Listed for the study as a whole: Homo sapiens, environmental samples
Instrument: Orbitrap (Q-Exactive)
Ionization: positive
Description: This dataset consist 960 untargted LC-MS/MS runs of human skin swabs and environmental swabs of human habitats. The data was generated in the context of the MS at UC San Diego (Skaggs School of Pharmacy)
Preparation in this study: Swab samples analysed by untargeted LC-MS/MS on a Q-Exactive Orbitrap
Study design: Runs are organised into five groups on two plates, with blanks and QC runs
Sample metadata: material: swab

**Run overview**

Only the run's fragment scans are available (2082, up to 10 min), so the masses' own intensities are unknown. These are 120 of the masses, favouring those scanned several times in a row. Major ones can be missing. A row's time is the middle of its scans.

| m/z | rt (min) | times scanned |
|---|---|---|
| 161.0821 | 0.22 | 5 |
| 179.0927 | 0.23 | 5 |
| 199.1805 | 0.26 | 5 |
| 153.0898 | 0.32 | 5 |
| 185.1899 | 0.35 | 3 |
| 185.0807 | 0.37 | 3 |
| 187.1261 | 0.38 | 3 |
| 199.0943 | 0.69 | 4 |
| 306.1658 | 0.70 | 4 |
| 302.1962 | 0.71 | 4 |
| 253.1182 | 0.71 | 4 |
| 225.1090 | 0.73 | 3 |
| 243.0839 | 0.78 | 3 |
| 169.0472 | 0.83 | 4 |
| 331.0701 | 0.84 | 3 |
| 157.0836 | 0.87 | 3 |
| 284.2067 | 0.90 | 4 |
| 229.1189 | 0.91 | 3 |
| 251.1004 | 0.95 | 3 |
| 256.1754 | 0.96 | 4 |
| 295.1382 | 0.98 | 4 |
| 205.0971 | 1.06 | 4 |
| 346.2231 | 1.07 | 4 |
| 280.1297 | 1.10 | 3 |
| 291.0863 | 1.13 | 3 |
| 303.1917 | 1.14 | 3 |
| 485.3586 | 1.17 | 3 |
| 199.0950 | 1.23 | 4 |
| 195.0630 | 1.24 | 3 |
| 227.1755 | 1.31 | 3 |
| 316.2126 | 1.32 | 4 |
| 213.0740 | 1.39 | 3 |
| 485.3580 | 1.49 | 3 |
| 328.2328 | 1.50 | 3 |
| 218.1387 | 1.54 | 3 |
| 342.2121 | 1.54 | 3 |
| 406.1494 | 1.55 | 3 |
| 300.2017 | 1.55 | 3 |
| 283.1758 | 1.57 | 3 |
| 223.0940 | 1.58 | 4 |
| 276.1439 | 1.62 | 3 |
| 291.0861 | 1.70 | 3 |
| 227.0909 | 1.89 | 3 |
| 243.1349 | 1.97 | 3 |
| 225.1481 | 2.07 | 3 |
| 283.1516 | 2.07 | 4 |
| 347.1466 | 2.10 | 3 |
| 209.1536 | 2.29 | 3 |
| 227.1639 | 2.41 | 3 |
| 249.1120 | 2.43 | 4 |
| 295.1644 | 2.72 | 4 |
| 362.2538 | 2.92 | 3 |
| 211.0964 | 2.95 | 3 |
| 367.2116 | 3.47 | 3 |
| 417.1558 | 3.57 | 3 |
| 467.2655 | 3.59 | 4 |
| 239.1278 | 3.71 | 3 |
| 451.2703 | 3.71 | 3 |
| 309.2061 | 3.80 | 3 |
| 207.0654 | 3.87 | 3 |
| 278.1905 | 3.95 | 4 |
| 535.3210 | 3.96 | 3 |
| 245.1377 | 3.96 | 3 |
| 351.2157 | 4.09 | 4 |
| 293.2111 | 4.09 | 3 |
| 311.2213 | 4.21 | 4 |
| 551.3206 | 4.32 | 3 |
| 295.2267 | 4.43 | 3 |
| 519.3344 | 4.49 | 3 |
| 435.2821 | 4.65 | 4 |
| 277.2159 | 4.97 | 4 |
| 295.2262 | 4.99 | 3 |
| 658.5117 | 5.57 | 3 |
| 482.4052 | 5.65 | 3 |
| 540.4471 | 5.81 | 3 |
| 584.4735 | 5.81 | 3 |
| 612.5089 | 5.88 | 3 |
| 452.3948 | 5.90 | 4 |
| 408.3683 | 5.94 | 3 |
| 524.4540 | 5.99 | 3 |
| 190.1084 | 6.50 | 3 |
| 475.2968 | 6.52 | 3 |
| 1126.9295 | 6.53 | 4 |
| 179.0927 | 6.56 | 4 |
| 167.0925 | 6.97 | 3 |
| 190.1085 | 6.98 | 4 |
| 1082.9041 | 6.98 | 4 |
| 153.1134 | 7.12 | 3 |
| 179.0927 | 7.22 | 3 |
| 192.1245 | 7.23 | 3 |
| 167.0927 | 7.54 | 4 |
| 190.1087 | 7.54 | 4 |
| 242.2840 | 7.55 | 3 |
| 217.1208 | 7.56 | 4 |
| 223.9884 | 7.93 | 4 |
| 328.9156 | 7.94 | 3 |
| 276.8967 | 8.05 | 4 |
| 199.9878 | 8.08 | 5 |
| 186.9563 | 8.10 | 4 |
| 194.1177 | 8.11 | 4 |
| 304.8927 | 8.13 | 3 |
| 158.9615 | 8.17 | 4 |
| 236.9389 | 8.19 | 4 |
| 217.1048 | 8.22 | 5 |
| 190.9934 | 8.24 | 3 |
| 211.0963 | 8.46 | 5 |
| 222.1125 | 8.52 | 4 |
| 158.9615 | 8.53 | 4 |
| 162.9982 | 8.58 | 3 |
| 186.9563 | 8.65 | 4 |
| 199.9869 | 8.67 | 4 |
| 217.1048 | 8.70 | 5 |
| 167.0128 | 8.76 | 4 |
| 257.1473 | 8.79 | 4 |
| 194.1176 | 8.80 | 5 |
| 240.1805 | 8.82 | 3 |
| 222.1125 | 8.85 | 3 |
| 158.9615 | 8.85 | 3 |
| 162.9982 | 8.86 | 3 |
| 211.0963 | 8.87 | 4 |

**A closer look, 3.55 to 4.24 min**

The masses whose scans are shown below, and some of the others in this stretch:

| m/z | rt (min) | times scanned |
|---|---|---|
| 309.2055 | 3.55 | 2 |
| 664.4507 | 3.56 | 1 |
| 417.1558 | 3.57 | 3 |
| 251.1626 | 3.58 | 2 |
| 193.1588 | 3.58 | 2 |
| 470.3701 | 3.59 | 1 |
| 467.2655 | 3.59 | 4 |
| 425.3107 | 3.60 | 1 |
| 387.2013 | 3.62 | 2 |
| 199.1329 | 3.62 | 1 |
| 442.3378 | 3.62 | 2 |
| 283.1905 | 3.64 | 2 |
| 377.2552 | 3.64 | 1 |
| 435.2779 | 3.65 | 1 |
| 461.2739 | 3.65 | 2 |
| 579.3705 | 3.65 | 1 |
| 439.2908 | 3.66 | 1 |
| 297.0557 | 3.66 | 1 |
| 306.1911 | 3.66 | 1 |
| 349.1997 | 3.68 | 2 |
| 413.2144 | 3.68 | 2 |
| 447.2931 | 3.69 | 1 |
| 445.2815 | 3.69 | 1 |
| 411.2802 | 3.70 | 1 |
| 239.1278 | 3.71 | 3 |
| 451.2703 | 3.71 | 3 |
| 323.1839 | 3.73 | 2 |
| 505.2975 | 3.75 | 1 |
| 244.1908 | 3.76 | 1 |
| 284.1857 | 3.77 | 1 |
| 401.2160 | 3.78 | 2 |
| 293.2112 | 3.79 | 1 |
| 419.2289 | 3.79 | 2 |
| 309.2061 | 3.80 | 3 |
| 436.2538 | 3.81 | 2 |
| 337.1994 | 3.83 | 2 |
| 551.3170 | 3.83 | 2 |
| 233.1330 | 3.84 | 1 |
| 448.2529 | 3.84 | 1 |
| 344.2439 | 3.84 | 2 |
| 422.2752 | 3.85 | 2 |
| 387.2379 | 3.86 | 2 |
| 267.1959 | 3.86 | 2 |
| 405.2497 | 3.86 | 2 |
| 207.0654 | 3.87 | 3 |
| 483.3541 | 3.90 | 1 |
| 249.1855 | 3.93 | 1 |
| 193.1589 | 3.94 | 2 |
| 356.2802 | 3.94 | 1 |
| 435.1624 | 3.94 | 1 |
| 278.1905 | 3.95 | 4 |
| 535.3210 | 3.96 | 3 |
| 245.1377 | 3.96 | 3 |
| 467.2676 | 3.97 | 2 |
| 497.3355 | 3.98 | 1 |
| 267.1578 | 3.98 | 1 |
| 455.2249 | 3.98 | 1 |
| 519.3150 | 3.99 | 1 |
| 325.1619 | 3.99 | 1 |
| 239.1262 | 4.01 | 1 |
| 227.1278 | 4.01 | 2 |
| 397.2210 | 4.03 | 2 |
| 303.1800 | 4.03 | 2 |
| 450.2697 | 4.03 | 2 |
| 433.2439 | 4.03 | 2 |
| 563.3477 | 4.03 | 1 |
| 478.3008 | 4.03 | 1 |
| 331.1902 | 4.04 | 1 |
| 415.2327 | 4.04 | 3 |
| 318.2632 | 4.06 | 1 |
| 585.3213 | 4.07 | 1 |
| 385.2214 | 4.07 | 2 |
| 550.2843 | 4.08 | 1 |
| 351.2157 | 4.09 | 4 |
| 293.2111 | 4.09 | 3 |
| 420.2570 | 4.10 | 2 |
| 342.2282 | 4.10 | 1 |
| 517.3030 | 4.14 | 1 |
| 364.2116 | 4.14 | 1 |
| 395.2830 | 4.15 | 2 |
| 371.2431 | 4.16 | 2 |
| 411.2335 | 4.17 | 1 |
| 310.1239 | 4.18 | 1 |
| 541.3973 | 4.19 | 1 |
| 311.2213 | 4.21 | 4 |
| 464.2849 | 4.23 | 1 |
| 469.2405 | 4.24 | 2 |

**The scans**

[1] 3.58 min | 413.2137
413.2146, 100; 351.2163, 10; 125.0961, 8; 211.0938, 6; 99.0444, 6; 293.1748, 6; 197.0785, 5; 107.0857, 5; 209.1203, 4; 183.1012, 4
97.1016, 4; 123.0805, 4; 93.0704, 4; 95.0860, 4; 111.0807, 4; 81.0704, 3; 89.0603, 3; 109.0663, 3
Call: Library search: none. No formula scored well. Fragments with one fitting formula: 125.0961 C8H13O+, 123.0805 C8H11O+, 111.0807 C7H11O+, 107.0857 C8H11+, 99.0444 C5H7O2+, 97.1016 C7H13+, 95.0860 C7H11+, 93.0704 C7H9+, 89.0603 C4H9O2+, 81.0704 C6H9+.

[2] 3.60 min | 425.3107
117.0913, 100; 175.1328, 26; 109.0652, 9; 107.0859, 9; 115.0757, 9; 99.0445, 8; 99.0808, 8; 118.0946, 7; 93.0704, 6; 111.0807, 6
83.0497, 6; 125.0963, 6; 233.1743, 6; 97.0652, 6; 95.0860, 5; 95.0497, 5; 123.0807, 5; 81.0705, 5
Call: Likely PPG (7), CC(O)COC(C)COC(C)COC(C)COC(C)COC(C)COC(C)CO or a close isomer (C21H44O8, [M+H]+). Class: Organooxygen compounds.
Peak formulas, by exact mass: m/z 81.0705 C6H9+; m/z 83.0497 C5H7O+; m/z 93.0704 C7H9+; m/z 95.0497 C6H7O+; m/z 95.0860 C7H11+; m/z 97.0652 C6H9O+; m/z 99.0445 C5H7O2+; m/z 99.0808 C6H11O+; m/z 107.0859 C8H11+; m/z 109.0652 C7H9O+; m/z 111.0807 C7H11O+; m/z 115.0757 C6H11O2+; m/z 117.0913 C6H13O2+; m/z 123.0807 C8H11O+; m/z 125.0963 C8H13O+; m/z 175.1328 C9H19O3+; m/z 233.1743 C12H25O4+
Possible structures for C21H44O8 [M+H]+ (probability): 34% PPG (7), CC(O)COC(C)COC(C)COC(C)COC(C)COC(C)COC(C)CO; 5% OCCCOCCCOCCCOCCCOCCCOCCCOCCCO; 4% CC(O)COCC(C)OCC(C)OCC(C)OCC(C)OCC(C)OCC(C)O; 57% other

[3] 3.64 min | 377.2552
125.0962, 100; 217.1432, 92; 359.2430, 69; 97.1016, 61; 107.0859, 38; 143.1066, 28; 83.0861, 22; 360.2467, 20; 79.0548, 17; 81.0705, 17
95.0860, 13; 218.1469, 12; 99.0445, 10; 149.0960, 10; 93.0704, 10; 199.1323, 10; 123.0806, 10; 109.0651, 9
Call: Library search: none. No formula scored well. Fragments with one fitting formula: 149.0960 C10H13O+, 143.1066 C8H15O2+, 125.0962 C8H13O+, 123.0806 C8H11O+, 109.0651 C7H9O+, 107.0859 C8H11+, 99.0445 C5H7O2+, 97.1016 C7H13+, 95.0860 C7H11+, 93.0704 C7H9+, 83.0861 C6H11+, 81.0705 C6H9+, 79.0548 C6H7+.

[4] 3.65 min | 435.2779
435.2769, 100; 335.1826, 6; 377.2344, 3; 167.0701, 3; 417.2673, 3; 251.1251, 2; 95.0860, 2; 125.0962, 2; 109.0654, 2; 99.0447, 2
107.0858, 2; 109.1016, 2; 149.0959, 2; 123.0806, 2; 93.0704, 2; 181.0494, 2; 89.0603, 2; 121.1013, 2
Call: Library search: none. No formula scored well. Precursor loses H2O to 417.2673. Fragments with one fitting formula: 149.0959 C10H13O+, 125.0962 C8H13O+, 123.0806 C8H11O+, 121.1013 C9H13+, 109.1016 C8H13+, 109.0654 C7H9O+, 107.0858 C8H11+, 99.0447 C5H7O2+, 95.0860 C7H11+, 93.0704 C7H9+, 89.0603 C4H9O2+.

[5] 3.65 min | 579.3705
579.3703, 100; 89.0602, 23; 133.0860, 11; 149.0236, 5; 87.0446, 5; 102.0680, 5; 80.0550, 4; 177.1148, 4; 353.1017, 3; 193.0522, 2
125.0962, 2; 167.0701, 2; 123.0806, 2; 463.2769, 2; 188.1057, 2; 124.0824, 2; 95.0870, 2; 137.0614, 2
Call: C27H56NaO11+; most likely C27H56O11 as [M+Na]+. No structure assigned. Another ion of the same compound would help confirm this.
Peak formulas, by exact mass: m/z 87.0446 C4H7O2+; m/z 89.0602 C4H9O2+; m/z 123.0806 C8H11O+; m/z 125.0962 C8H13O+; m/z 133.0860 C6H13O3+; m/z 149.0236 C8H5O3+; m/z 167.0701 C9H11O3+; m/z 579.3703 C27H56NaO11+ precursor

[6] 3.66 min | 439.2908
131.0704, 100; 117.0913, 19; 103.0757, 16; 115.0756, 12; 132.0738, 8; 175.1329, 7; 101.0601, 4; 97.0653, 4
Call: C21H43O9+; most likely C21H42O9 as [M+H]+. No structure assigned. Class: Organooxygen compounds.
Peak formulas, by exact mass: m/z 97.0653 C6H9O+; m/z 101.0601 C5H9O2+; m/z 103.0757 C5H11O2+; m/z 115.0756 C6H11O2+; m/z 117.0913 C6H13O2+; m/z 131.0704 C6H11O3+; m/z 175.1329 C9H19O3+
Possible structures for C21H42O9 [M+H]+ (probability): 15% CC(O)COC(C)COC(C)COC(C)COC(C)COC(C)COC(C)C(=O)O (in silico); 9% CC(O)COC(C)COC(C)COC(C)COC(C)COC(C)COCCC(=O)O; 76% other

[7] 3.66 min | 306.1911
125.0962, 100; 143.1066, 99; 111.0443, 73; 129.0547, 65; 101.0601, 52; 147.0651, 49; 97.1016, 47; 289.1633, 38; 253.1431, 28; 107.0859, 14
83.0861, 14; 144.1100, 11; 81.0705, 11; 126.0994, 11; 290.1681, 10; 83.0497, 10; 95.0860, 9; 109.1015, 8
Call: Tentatively Mono(2-ethyl-5-carboxypentyl) adipate, CCC(CCCC(=O)O)COC(=O)CCCCC(=O)O or a related isomer (C14H24O6, [M+NH4]+).
Peak formulas, by exact mass: m/z 81.0705 C6H9+; m/z 83.0497 C5H7O+; m/z 83.0861 C6H11+; m/z 95.0860 C7H11+; m/z 97.1016 C7H13+; m/z 101.0601 C5H9O2+; m/z 107.0859 C8H11+; m/z 109.1015 C8H13+; m/z 111.0443 C6H7O2+; m/z 125.0962 C8H13O+; m/z 129.0547 C6H9O3+; m/z 143.1066 C8H15O2+; m/z 147.0651 C6H11O4+; m/z 253.1431 C14H21O4+
Possible structures for C14H24O6 [M+NH4]+ (probability): 11% Mono(2-ethyl-5-carboxypentyl) adipate, CCC(CCCC(=O)O)COC(=O)CCCCC(=O)O; 4% 2-hydroxy-2-(4-hydroxyheptyl)-1,3-dioxonane-4,9-dione, CCCC(O)CCCC1(O)OC(=O)CCCCC(=O)O1; 85% other

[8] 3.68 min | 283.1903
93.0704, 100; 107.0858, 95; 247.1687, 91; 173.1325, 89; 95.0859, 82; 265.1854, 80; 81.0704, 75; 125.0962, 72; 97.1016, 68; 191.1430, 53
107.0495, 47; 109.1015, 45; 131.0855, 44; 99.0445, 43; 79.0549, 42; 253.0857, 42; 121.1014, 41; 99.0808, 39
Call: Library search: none. No formula scored well. Precursor loses 2 H2O to 247.1687. Fragments with one fitting formula: 125.0962 C8H13O+, 121.1014 C9H13+, 109.1015 C8H13+, 107.0858 C8H11+, 107.0495 C7H7O+, 99.0808 C6H11O+, 99.0445 C5H7O2+, 97.1016 C7H13+, 95.0859 C7H11+, 93.0704 C7H9+, 81.0704 C6H9+, 79.0549 C6H7+.

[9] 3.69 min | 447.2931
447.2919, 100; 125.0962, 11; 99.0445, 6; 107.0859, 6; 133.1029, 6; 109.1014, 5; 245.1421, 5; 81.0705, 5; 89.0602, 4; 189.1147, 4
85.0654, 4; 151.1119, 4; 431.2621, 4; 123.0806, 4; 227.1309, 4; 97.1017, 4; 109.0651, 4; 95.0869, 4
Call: Comes out with scan 2, and the two masses fit one molecule, C21H44O8, as [M+H]+ there and [M+Na]+ here. That would make the ion C21H44NaO8+.
Peak formulas, by exact mass: m/z 81.0705 C6H9+; m/z 85.0654 C5H9O+; m/z 89.0602 C4H9O2+; m/z 97.1017 C7H13+; m/z 99.0445 C5H7O2+; m/z 107.0859 C8H11+; m/z 109.0651 C7H9O+; m/z 109.1014 C8H13+; m/z 123.0806 C8H11O+; m/z 125.0962 C8H13O+; m/z 151.1119 C10H15O+; m/z 431.2621 C20H40NaO8+; m/z 447.2919 C21H44NaO8+ precursor

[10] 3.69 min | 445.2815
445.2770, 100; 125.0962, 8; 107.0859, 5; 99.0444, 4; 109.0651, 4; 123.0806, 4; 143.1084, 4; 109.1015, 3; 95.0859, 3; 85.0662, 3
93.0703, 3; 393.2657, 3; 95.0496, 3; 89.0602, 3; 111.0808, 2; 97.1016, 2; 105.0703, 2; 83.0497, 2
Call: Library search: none. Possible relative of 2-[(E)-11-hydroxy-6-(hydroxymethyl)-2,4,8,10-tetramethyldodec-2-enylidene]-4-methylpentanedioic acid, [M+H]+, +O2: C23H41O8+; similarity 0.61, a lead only. No formula scored well. Fragments with one fitting formula: 125.0962 C8H13O+, 123.0806 C8H11O+, 111.0808 C7H11O+, 109.1015 C8H13+, 109.0651 C7H9O+, 107.0859 C8H11+, 105.0703 C8H9+, 99.0444 C5H7O2+, 97.1016 C7H13+, 95.0859 C7H11+, 95.0496 C6H7O+, 93.0703 C7H9+, 89.0602 C4H9O2+, 83.0497 C5H7O+.

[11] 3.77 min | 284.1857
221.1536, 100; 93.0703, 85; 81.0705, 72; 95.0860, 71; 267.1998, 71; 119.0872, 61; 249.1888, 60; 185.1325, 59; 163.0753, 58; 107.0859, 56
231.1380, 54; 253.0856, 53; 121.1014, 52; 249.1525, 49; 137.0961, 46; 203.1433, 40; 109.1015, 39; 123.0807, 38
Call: C15H26NO4+; most likely C15H22O4 as [M+NH4]+. No structure assigned.
Peak formulas, by exact mass: m/z 81.0705 C6H9+; m/z 93.0703 C7H9+; m/z 95.0860 C7H11+; m/z 107.0859 C8H11+; m/z 109.1015 C8H13+; m/z 121.1014 C9H13+; m/z 123.0807 C8H11O+; m/z 137.0961 C9H13O+; m/z 185.1325 C14H17+; m/z 203.1433 C14H19O+; m/z 221.1536 C14H21O2+; m/z 231.1380 C15H19O2+

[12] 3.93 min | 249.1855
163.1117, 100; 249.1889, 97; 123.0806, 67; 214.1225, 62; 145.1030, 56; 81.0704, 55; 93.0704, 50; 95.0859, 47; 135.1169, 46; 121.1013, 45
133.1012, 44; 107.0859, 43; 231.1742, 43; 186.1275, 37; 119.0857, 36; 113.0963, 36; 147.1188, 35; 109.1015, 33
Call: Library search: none. No formula scored well. Fragments with one fitting formula: 163.1117 C11H15O+, 135.1169 C10H15+, 133.1012 C10H13+, 123.0806 C8H11O+, 121.1013 C9H13+, 119.0857 C9H11+, 113.0963 C7H13O+, 109.1015 C8H13+, 107.0859 C8H11+, 95.0859 C7H11+, 93.0704 C7H9+, 81.0704 C6H9+.

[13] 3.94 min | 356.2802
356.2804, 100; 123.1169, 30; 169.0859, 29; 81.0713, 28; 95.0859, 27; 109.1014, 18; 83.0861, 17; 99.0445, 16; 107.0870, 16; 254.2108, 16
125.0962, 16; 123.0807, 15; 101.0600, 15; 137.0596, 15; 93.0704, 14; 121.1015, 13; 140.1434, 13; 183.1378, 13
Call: Tentative composition C20H38NO4+. A better scan would help confirm this.
Peak formulas, by exact mass: m/z 83.0861 C6H11+; m/z 93.0704 C7H9+; m/z 95.0859 C7H11+; m/z 99.0445 C5H7O2+; m/z 101.0600 C5H9O2+; m/z 109.1014 C8H13+; m/z 121.1015 C9H13+; m/z 123.0807 C8H11O+; m/z 123.1169 C9H15+; m/z 125.0962 C8H13O+; m/z 137.0596 C8H9O2+; m/z 169.0859 C9H13O3+; m/z 183.1378 C11H19O2+; m/z 356.2804 C20H38NO4+ precursor

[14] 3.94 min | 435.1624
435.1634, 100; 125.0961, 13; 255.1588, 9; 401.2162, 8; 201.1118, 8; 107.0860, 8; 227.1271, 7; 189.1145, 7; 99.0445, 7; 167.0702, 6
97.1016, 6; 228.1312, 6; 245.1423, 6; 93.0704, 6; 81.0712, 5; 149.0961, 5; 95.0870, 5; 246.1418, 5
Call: Tentative composition C20H28NaO9+. Another ion of the same compound would help confirm this.

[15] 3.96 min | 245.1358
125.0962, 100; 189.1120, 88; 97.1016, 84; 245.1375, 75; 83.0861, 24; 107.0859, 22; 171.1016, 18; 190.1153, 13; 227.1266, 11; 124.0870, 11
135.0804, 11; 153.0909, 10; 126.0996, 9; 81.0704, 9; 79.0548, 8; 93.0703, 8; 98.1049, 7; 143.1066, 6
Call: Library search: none. Ranked ion formulas (unconfirmed): C10H22NaO5+ 0.42. Precursor loses H2O to 227.1266. Fragments with one fitting formula: 171.1016 C9H15O3+, 124.0870 C6H10N3+, 107.0859 C8H11+, 93.0703 C7H9+, 83.0861 C6H11+, 81.0704 C6H9+, 79.0548 C6H7+.

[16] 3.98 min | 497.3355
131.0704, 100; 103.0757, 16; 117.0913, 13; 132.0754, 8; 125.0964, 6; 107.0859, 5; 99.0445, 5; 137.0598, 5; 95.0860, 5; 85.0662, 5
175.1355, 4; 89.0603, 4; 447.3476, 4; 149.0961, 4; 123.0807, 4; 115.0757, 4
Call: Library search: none. Ranked ion formulas (unconfirmed): C23H50N2O7P+ 0.08. Fragments with one fitting formula: 131.0704 C6H11O3+, 125.0964 C8H13O+, 117.0913 C6H13O2+, 107.0859 C8H11+, 103.0757 C5H11O2+.

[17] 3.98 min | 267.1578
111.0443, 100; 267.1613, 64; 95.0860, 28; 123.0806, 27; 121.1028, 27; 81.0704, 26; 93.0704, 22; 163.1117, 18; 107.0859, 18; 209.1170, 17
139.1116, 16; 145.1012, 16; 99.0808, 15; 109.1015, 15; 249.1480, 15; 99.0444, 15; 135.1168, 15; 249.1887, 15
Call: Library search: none. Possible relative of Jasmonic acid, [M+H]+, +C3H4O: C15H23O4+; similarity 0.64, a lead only. No formula scored well. Precursor loses H2O to 249.1480, C5H8O4 to 135.1168. Fragments with one fitting formula: 163.1117 C11H15O+, 145.1012 C11H13+, 139.1116 C9H15O+, 135.1168 C10H15+, 123.0806 C8H11O+, 111.0443 C6H7O2+, 109.1015 C8H13+, 107.0859 C8H11+, 99.0808 C6H11O+, 99.0444 C5H7O2+, 95.0860 C7H11+, 93.0704 C7H9+, 81.0704 C6H9+.

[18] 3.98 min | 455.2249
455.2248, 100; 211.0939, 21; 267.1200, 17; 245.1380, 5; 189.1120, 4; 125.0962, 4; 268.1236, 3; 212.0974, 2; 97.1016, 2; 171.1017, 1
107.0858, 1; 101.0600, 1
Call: Tentative composition C21H36NaO9+.
Peak formulas, by exact mass: m/z 97.1016 C7H13+; m/z 101.0600 C5H9O2+; m/z 107.0858 C8H11+; m/z 125.0962 C8H13O+; m/z 171.1017 C9H15O3+; m/z 189.1120 C9H17O4+; m/z 211.0939 C9H16NaO4+; m/z 245.1380 C12H21O5+; m/z 267.1200 C12H20NaO5+; m/z 455.2248 C21H36NaO9+ precursor

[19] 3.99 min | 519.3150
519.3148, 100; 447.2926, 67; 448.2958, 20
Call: C24H48NaO10+; most likely C24H48O10 as [M+Na]+. No structure assigned. Class: Carboxylic acids and derivatives.
Peak formulas, by exact mass: m/z 447.2926 C21H44NaO8+; m/z 519.3148 C24H48NaO10+ precursor
Possible structures for C24H48O10 [M+Na]+ (probability): 22% CC(O)COC(C)COC(C)COC(C)COC(C)COC(C)COC(C)COCCC(=O)O; 4% CC(O)COC(C)COC(C)COC(C)COC(C)COC(C)COC(C)COC(C)C(=O)O (in silico); 3% CCCCCCCOCCOCCOCCOCCOCCOCCOCCOCCC(=O)O; 3% CC(CO)OCC(C)OCC(C)OCC(C)OCC(C)OCC(C)OCC(C)OCCC(=O)O (in silico); 68% other

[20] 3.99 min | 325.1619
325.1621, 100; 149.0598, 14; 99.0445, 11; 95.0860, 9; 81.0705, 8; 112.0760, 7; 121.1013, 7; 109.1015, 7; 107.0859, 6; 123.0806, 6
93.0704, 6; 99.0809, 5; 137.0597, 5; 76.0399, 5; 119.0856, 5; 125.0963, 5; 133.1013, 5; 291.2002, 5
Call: The ion is C15H26NaO6+. Another ion of the same compound would help confirm this.
Peak formulas, by exact mass: m/z 81.0705 C6H9+; m/z 93.0704 C7H9+; m/z 95.0860 C7H11+; m/z 99.0445 C5H7O2+; m/z 99.0809 C6H11O+; m/z 107.0859 C8H11+; m/z 109.1015 C8H13+; m/z 119.0856 C9H11+; m/z 121.1013 C9H13+; m/z 123.0806 C8H11O+; m/z 125.0963 C8H13O+; m/z 133.1013 C10H13+; m/z 137.0597 C8H9O2+; m/z 149.0598 C9H9O2+; m/z 325.1621 C15H26NaO6+ precursor

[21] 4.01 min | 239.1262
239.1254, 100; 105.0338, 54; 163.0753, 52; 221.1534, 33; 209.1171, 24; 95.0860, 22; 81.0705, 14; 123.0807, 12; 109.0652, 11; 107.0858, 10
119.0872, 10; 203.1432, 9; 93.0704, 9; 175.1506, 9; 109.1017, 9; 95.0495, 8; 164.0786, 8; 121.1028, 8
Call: C11H20NaO4+; most likely C11H20O4 as [M+Na]+. No structure assigned. Another ion of the same compound would help confirm this.
Peak formulas, by exact mass: m/z 81.0705 C6H9+; m/z 93.0704 C7H9+; m/z 95.0495 C6H7O+; m/z 95.0860 C7H11+; m/z 105.0338 C7H5O+; m/z 107.0858 C8H11+; m/z 109.0652 C7H9O+; m/z 109.1017 C8H13+; m/z 123.0807 C8H11O+; m/z 239.1254 C11H20NaO4+ precursor

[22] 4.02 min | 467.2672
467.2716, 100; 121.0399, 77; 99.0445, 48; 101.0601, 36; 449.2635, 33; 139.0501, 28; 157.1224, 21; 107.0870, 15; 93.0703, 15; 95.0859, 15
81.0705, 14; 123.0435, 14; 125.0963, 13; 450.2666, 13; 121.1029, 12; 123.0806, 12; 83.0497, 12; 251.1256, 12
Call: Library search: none. No formula scored well. Fragments with one fitting formula: 157.1224 C9H17O2+, 139.0501 C6H7N2O2+, 125.0963 C8H13O+, 123.0806 C8H11O+, 101.0601 C5H9O2+, 99.0445 C5H7O2+, 95.0859 C7H11+, 93.0703 C7H9+, 83.0497 C5H7O+, 81.0705 C6H9+.

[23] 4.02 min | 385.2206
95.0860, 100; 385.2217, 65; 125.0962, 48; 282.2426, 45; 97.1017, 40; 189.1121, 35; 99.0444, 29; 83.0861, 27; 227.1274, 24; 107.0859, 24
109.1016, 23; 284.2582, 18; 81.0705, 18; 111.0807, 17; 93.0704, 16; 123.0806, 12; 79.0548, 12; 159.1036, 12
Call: Tentative composition C20H33O7+. Another ion of the same compound would help confirm this.
Peak formulas, by exact mass: m/z 79.0548 C6H7+; m/z 81.0705 C6H9+; m/z 83.0861 C6H11+; m/z 93.0704 C7H9+; m/z 95.0860 C7H11+; m/z 97.1017 C7H13+; m/z 99.0444 C5H7O2+; m/z 107.0859 C8H11+; m/z 109.1016 C8H13+; m/z 111.0807 C7H11O+; m/z 123.0806 C8H11O+; m/z 125.0962 C8H13O+; m/z 189.1121 C9H17O4+; m/z 227.1274 C12H19O4+; m/z 385.2217 C20H33O7+ precursor

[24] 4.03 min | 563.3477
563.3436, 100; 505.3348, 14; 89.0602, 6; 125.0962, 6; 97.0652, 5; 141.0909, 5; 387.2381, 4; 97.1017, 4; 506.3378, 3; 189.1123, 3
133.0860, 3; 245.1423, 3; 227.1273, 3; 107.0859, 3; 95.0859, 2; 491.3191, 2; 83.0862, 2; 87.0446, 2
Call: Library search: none. No formula scored well. Fragments with one fitting formula: 141.0909 C8H13O2+, 133.0860 C6H13O3+, 125.0962 C8H13O+, 107.0859 C8H11+, 97.1017 C7H13+, 97.0652 C6H9O+, 95.0859 C7H11+, 89.0602 C4H9O2+, 87.0446 C4H7O2+, 83.0862 C6H11+.

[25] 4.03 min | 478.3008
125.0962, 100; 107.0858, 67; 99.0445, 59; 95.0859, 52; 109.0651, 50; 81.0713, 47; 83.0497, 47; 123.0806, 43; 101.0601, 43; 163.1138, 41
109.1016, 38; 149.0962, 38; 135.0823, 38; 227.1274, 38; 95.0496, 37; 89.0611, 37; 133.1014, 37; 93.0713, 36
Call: Tentative composition C23H44NO9+.
Peak formulas, by exact mass: m/z 83.0497 C5H7O+; m/z 95.0496 C6H7O+; m/z 95.0859 C7H11+; m/z 99.0445 C5H7O2+; m/z 101.0601 C5H9O2+; m/z 107.0858 C8H11+; m/z 109.0651 C7H9O+; m/z 109.1016 C8H13+; m/z 123.0806 C8H11O+; m/z 125.0962 C8H13O+; m/z 133.1014 C10H13+; m/z 149.0962 C10H13O+; m/z 227.1274 C12H19O4+

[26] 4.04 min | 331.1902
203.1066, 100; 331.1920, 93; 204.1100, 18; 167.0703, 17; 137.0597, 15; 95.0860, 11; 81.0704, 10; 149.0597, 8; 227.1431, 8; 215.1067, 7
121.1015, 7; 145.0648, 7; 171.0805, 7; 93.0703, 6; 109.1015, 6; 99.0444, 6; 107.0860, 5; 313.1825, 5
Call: Tentatively 15-Hydroxy-7-oxodehydroabietic acid, CC(C)(O)c1ccc2c(c1)C(=O)CC1C(C)(C(=O)O)CCCC21C or a related isomer (C20H26O4, [M+H]+).
Peak formulas, by exact mass: m/z 81.0704 C6H9+; m/z 93.0703 C7H9+; m/z 95.0860 C7H11+; m/z 99.0444 C5H7O2+; m/z 107.0860 C8H11+; m/z 109.1015 C8H13+; m/z 121.1015 C9H13+; m/z 137.0597 C8H9O2+; m/z 145.0648 C10H9O+; m/z 149.0597 C9H9O2+; m/z 167.0703 C9H11O3+; m/z 171.0805 C12H11O+; m/z 203.1066 C13H15O2+; m/z 215.1067 C14H15O2+; m/z 227.1431 C16H19O+; m/z 331.1920 C20H27O4+ precursor
Possible structures for C20H26O4 [M+H]+ (probability): 20% 15-Hydroxy-7-oxodehydroabietic acid, CC(C)(O)c1ccc2c(c1)C(=O)CC1C(C)(C(=O)O)CCCC21C; 80% other

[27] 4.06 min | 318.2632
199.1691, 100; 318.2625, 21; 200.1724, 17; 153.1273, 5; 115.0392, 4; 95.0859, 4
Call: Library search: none. Ranked ion formulas (unconfirmed): C17H36NO4+ 0.57. Assuming C17H36NO4+: assigned product ions: 199.1691 C12H23O2+, 153.1273 C10H17O+, 115.0392 C5H7O3+, 95.0859 C7H11+.

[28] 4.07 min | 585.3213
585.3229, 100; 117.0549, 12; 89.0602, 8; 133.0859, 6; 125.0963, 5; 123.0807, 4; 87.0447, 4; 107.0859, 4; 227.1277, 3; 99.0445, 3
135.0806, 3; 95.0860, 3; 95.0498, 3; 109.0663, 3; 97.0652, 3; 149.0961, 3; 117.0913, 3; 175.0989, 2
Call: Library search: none. No formula scored well. Fragments with one fitting formula: 149.0961 C10H13O+, 135.0806 C9H11O+, 133.0859 C6H13O3+, 125.0963 C8H13O+, 123.0807 C8H11O+, 117.0913 C6H13O2+, 117.0549 C5H9O3+, 107.0859 C8H11+, 99.0445 C5H7O2+, 97.0652 C6H9O+, 95.0860 C7H11+, 95.0498 C6H7O+, 89.0602 C4H9O2+, 87.0447 C4H7O2+.

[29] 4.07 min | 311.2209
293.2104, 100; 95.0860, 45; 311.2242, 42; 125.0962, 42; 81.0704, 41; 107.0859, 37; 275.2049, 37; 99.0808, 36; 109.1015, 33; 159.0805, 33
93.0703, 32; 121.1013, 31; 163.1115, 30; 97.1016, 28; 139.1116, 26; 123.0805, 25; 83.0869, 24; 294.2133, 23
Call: The ion is C18H31O4+. Possibly formed in the source.
Peak formulas, by exact mass: m/z 81.0704 C6H9+; m/z 93.0703 C7H9+; m/z 95.0860 C7H11+; m/z 97.1016 C7H13+; m/z 99.0808 C6H11O+; m/z 107.0859 C8H11+; m/z 109.1015 C8H13+; m/z 121.1013 C9H13+; m/z 123.0805 C8H11O+; m/z 125.0962 C8H13O+; m/z 139.1116 C9H15O+; m/z 159.0805 C11H11O+; m/z 163.1115 C11H15O+; m/z 311.2242 C18H31O4+ precursor

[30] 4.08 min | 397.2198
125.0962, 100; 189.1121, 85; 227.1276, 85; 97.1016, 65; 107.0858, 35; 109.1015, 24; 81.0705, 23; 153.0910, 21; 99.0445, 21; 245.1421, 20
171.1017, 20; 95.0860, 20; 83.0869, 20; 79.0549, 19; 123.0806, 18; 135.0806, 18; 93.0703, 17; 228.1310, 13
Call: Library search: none. Ranked ion formulas (unconfirmed): C19H34NaO7+ 0.28. Fragments with one fitting formula: 171.1017 C9H15O3+, 135.0806 C9H11O+, 125.0962 C8H13O+, 123.0806 C8H11O+, 109.1015 C8H13+, 107.0858 C8H11+, 99.0445 C5H7O2+, 97.1016 C7H13+, 95.0860 C7H11+, 93.0703 C7H9+, 81.0705 C6H9+, 79.0549 C6H7+.

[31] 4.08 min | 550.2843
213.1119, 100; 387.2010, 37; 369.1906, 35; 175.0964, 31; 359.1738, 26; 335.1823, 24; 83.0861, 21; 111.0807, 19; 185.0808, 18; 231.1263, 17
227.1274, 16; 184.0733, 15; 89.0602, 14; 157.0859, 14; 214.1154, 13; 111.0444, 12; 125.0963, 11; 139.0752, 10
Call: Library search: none. No formula scored well. Fragments with one fitting formula: 157.0859 C8H13O3+, 125.0963 C8H13O+, 111.0807 C7H11O+, 111.0444 C6H7O2+, 89.0602 C4H9O2+, 83.0861 C6H11+.

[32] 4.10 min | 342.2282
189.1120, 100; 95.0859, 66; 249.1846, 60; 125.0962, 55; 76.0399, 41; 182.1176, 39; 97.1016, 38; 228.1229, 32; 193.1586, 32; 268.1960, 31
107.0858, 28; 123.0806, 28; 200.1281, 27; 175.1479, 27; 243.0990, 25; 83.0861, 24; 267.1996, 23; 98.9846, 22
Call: A weak lead: FA 16:2;O2 amide of glycine, C18H31NO5, [M+H]+.
Peak formulas, by exact mass: m/z 76.0399 C2H6NO2+; m/z 83.0861 C6H11+; m/z 95.0859 C7H11+; m/z 97.1016 C7H13+; m/z 107.0858 C8H11+; m/z 123.0806 C8H11O+; m/z 125.0962 C8H13O+; m/z 175.1479 C13H19+; m/z 182.1176 C10H16NO2+; m/z 189.1120 C9H17O4+; m/z 193.1586 C13H21O+; m/z 200.1281 C10H18NO3+; m/z 228.1229 C11H18NO4+; m/z 249.1846 C16H25O2+

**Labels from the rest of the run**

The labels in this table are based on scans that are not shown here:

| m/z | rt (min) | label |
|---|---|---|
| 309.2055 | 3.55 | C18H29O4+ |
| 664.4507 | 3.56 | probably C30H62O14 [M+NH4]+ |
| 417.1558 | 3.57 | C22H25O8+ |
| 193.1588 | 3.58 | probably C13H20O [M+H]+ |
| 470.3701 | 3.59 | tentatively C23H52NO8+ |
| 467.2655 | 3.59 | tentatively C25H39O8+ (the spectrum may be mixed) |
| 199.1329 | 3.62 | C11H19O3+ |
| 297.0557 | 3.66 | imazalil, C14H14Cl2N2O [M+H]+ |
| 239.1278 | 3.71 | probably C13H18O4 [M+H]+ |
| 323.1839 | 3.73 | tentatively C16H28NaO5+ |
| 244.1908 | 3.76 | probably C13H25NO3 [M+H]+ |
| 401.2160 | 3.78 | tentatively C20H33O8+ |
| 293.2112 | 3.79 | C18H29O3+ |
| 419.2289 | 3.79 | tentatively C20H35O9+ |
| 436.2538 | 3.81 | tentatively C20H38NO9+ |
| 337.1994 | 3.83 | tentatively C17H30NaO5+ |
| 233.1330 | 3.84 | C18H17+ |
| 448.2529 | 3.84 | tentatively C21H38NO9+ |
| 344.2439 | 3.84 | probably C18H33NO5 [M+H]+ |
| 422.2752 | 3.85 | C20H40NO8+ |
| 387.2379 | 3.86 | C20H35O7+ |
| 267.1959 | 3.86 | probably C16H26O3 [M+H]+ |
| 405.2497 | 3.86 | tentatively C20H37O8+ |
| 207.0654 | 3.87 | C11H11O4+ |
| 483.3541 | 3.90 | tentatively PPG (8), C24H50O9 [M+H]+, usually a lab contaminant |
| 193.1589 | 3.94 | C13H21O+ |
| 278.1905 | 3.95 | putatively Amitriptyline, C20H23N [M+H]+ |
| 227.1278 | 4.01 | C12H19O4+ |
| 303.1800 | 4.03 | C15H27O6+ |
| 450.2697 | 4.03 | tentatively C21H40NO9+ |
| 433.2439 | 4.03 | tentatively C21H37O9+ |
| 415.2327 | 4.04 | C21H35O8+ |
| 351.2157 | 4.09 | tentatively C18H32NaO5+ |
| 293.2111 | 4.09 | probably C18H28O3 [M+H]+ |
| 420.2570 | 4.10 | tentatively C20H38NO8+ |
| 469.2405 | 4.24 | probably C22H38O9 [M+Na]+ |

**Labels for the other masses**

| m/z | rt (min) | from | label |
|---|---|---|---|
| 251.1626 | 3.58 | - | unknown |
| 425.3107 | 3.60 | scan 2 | likely PPG (7) or an isomer, C21H44O8 [M+H]+, usually a lab contaminant |
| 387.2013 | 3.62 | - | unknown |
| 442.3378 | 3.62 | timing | probably [M+NH4]+ of the molecule that gives 425.3107 (likely PPG (7) or an isomer), usually a lab contaminant |
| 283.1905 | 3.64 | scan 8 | unknown |
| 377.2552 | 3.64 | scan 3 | unknown |
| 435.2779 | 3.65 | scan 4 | unknown |
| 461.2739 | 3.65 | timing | probably [M+Na]+ of the molecule that gives 439.2908 (C21H42O9) |
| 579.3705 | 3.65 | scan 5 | probably C27H56O11 [M+Na]+ |
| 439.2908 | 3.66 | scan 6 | probably C21H42O9 [M+H]+ |
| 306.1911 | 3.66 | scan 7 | tentatively Mono(2-ethyl-5-carboxypentyl) adipate or an isomer, C14H24O6 [M+NH4]+, usually a lab contaminant |
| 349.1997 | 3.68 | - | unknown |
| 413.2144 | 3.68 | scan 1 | unknown |
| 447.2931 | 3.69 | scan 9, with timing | probably [M+Na]+ of the molecule that gives 425.3107 (likely PPG (7) or an isomer), usually a lab contaminant |
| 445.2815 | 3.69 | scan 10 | unknown |
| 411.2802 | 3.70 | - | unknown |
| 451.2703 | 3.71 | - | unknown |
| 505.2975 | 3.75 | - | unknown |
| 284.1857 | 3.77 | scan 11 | probably C15H22O4 [M+NH4]+ |
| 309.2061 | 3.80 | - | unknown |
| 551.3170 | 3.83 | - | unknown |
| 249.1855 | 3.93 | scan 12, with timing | probably [M+H-H2O]+ of the molecule that gives 267.1959 (C16H26O3) |
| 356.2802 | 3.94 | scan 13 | tentatively C20H38NO4+ |
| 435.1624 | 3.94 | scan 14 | tentatively C20H28NaO9+ |
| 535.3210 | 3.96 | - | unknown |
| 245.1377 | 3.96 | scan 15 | unknown |
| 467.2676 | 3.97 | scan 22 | unknown |
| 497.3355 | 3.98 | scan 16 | unknown |
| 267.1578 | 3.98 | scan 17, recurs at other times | unknown (perhaps background, or a peak's tail) |
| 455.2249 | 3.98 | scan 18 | tentatively C21H36NaO9+ |
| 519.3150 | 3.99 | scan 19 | probably C24H48O10 [M+Na]+ |
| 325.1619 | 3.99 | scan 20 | probably C15H26NaO6+ |
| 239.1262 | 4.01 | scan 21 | probably C11H20O4 [M+Na]+ |
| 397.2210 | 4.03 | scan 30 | unknown |
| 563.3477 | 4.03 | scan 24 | unknown |
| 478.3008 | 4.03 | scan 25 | tentatively C23H44NO9+ |
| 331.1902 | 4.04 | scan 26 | tentatively 15-Hydroxy-7-oxodehydroabietic acid or an isomer, C20H26O4 [M+H]+ |
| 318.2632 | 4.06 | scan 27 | unknown |
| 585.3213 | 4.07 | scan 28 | unknown |
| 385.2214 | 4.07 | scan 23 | tentatively C20H33O7+ |
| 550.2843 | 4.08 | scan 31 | unknown |
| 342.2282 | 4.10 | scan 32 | tentatively FA 16:2;O2 amide of glycine, C18H31NO5 [M+H]+ |
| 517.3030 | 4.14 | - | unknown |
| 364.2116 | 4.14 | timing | probably [M+Na]+ of the molecule that gives 342.2282 (tentatively FA 16:2;O2 amide of glycine) |
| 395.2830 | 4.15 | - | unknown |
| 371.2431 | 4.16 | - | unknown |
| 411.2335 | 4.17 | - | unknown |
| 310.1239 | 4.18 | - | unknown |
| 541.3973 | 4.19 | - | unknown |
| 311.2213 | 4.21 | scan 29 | C18H31O4+ |
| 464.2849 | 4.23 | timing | probably [M+NH4]+ of the molecule that gives 469.2405 (C22H38O9) |

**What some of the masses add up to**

- At 3.60 min, 3 masses probably come from one molecule, likely PPG (7) or an isomer (C21H44O8), usually a lab contaminant: 425.3107 [M+H]+, 447.2931 [M+Na]+ and 442.3378 [M+NH4]+.
- At 3.66 min, 2 masses probably come from one molecule, C21H42O9: 439.2908 [M+H]+ and 461.2739 [M+Na]+.
- At 3.86 min, 2 masses probably come from one molecule, C16H26O3: 267.1959 [M+H]+ and 249.1855 [M+H-H2O]+.
- At 4.10 min, 2 masses probably come from one molecule, tentatively FA 16:2;O2 amide of glycine (C18H31NO5): 342.2282 [M+H]+ and 364.2116 [M+Na]+.
- At 4.24 min, 2 masses probably come from one molecule, C22H38O9: 469.2405 [M+Na]+ and 464.2849 [M+NH4]+.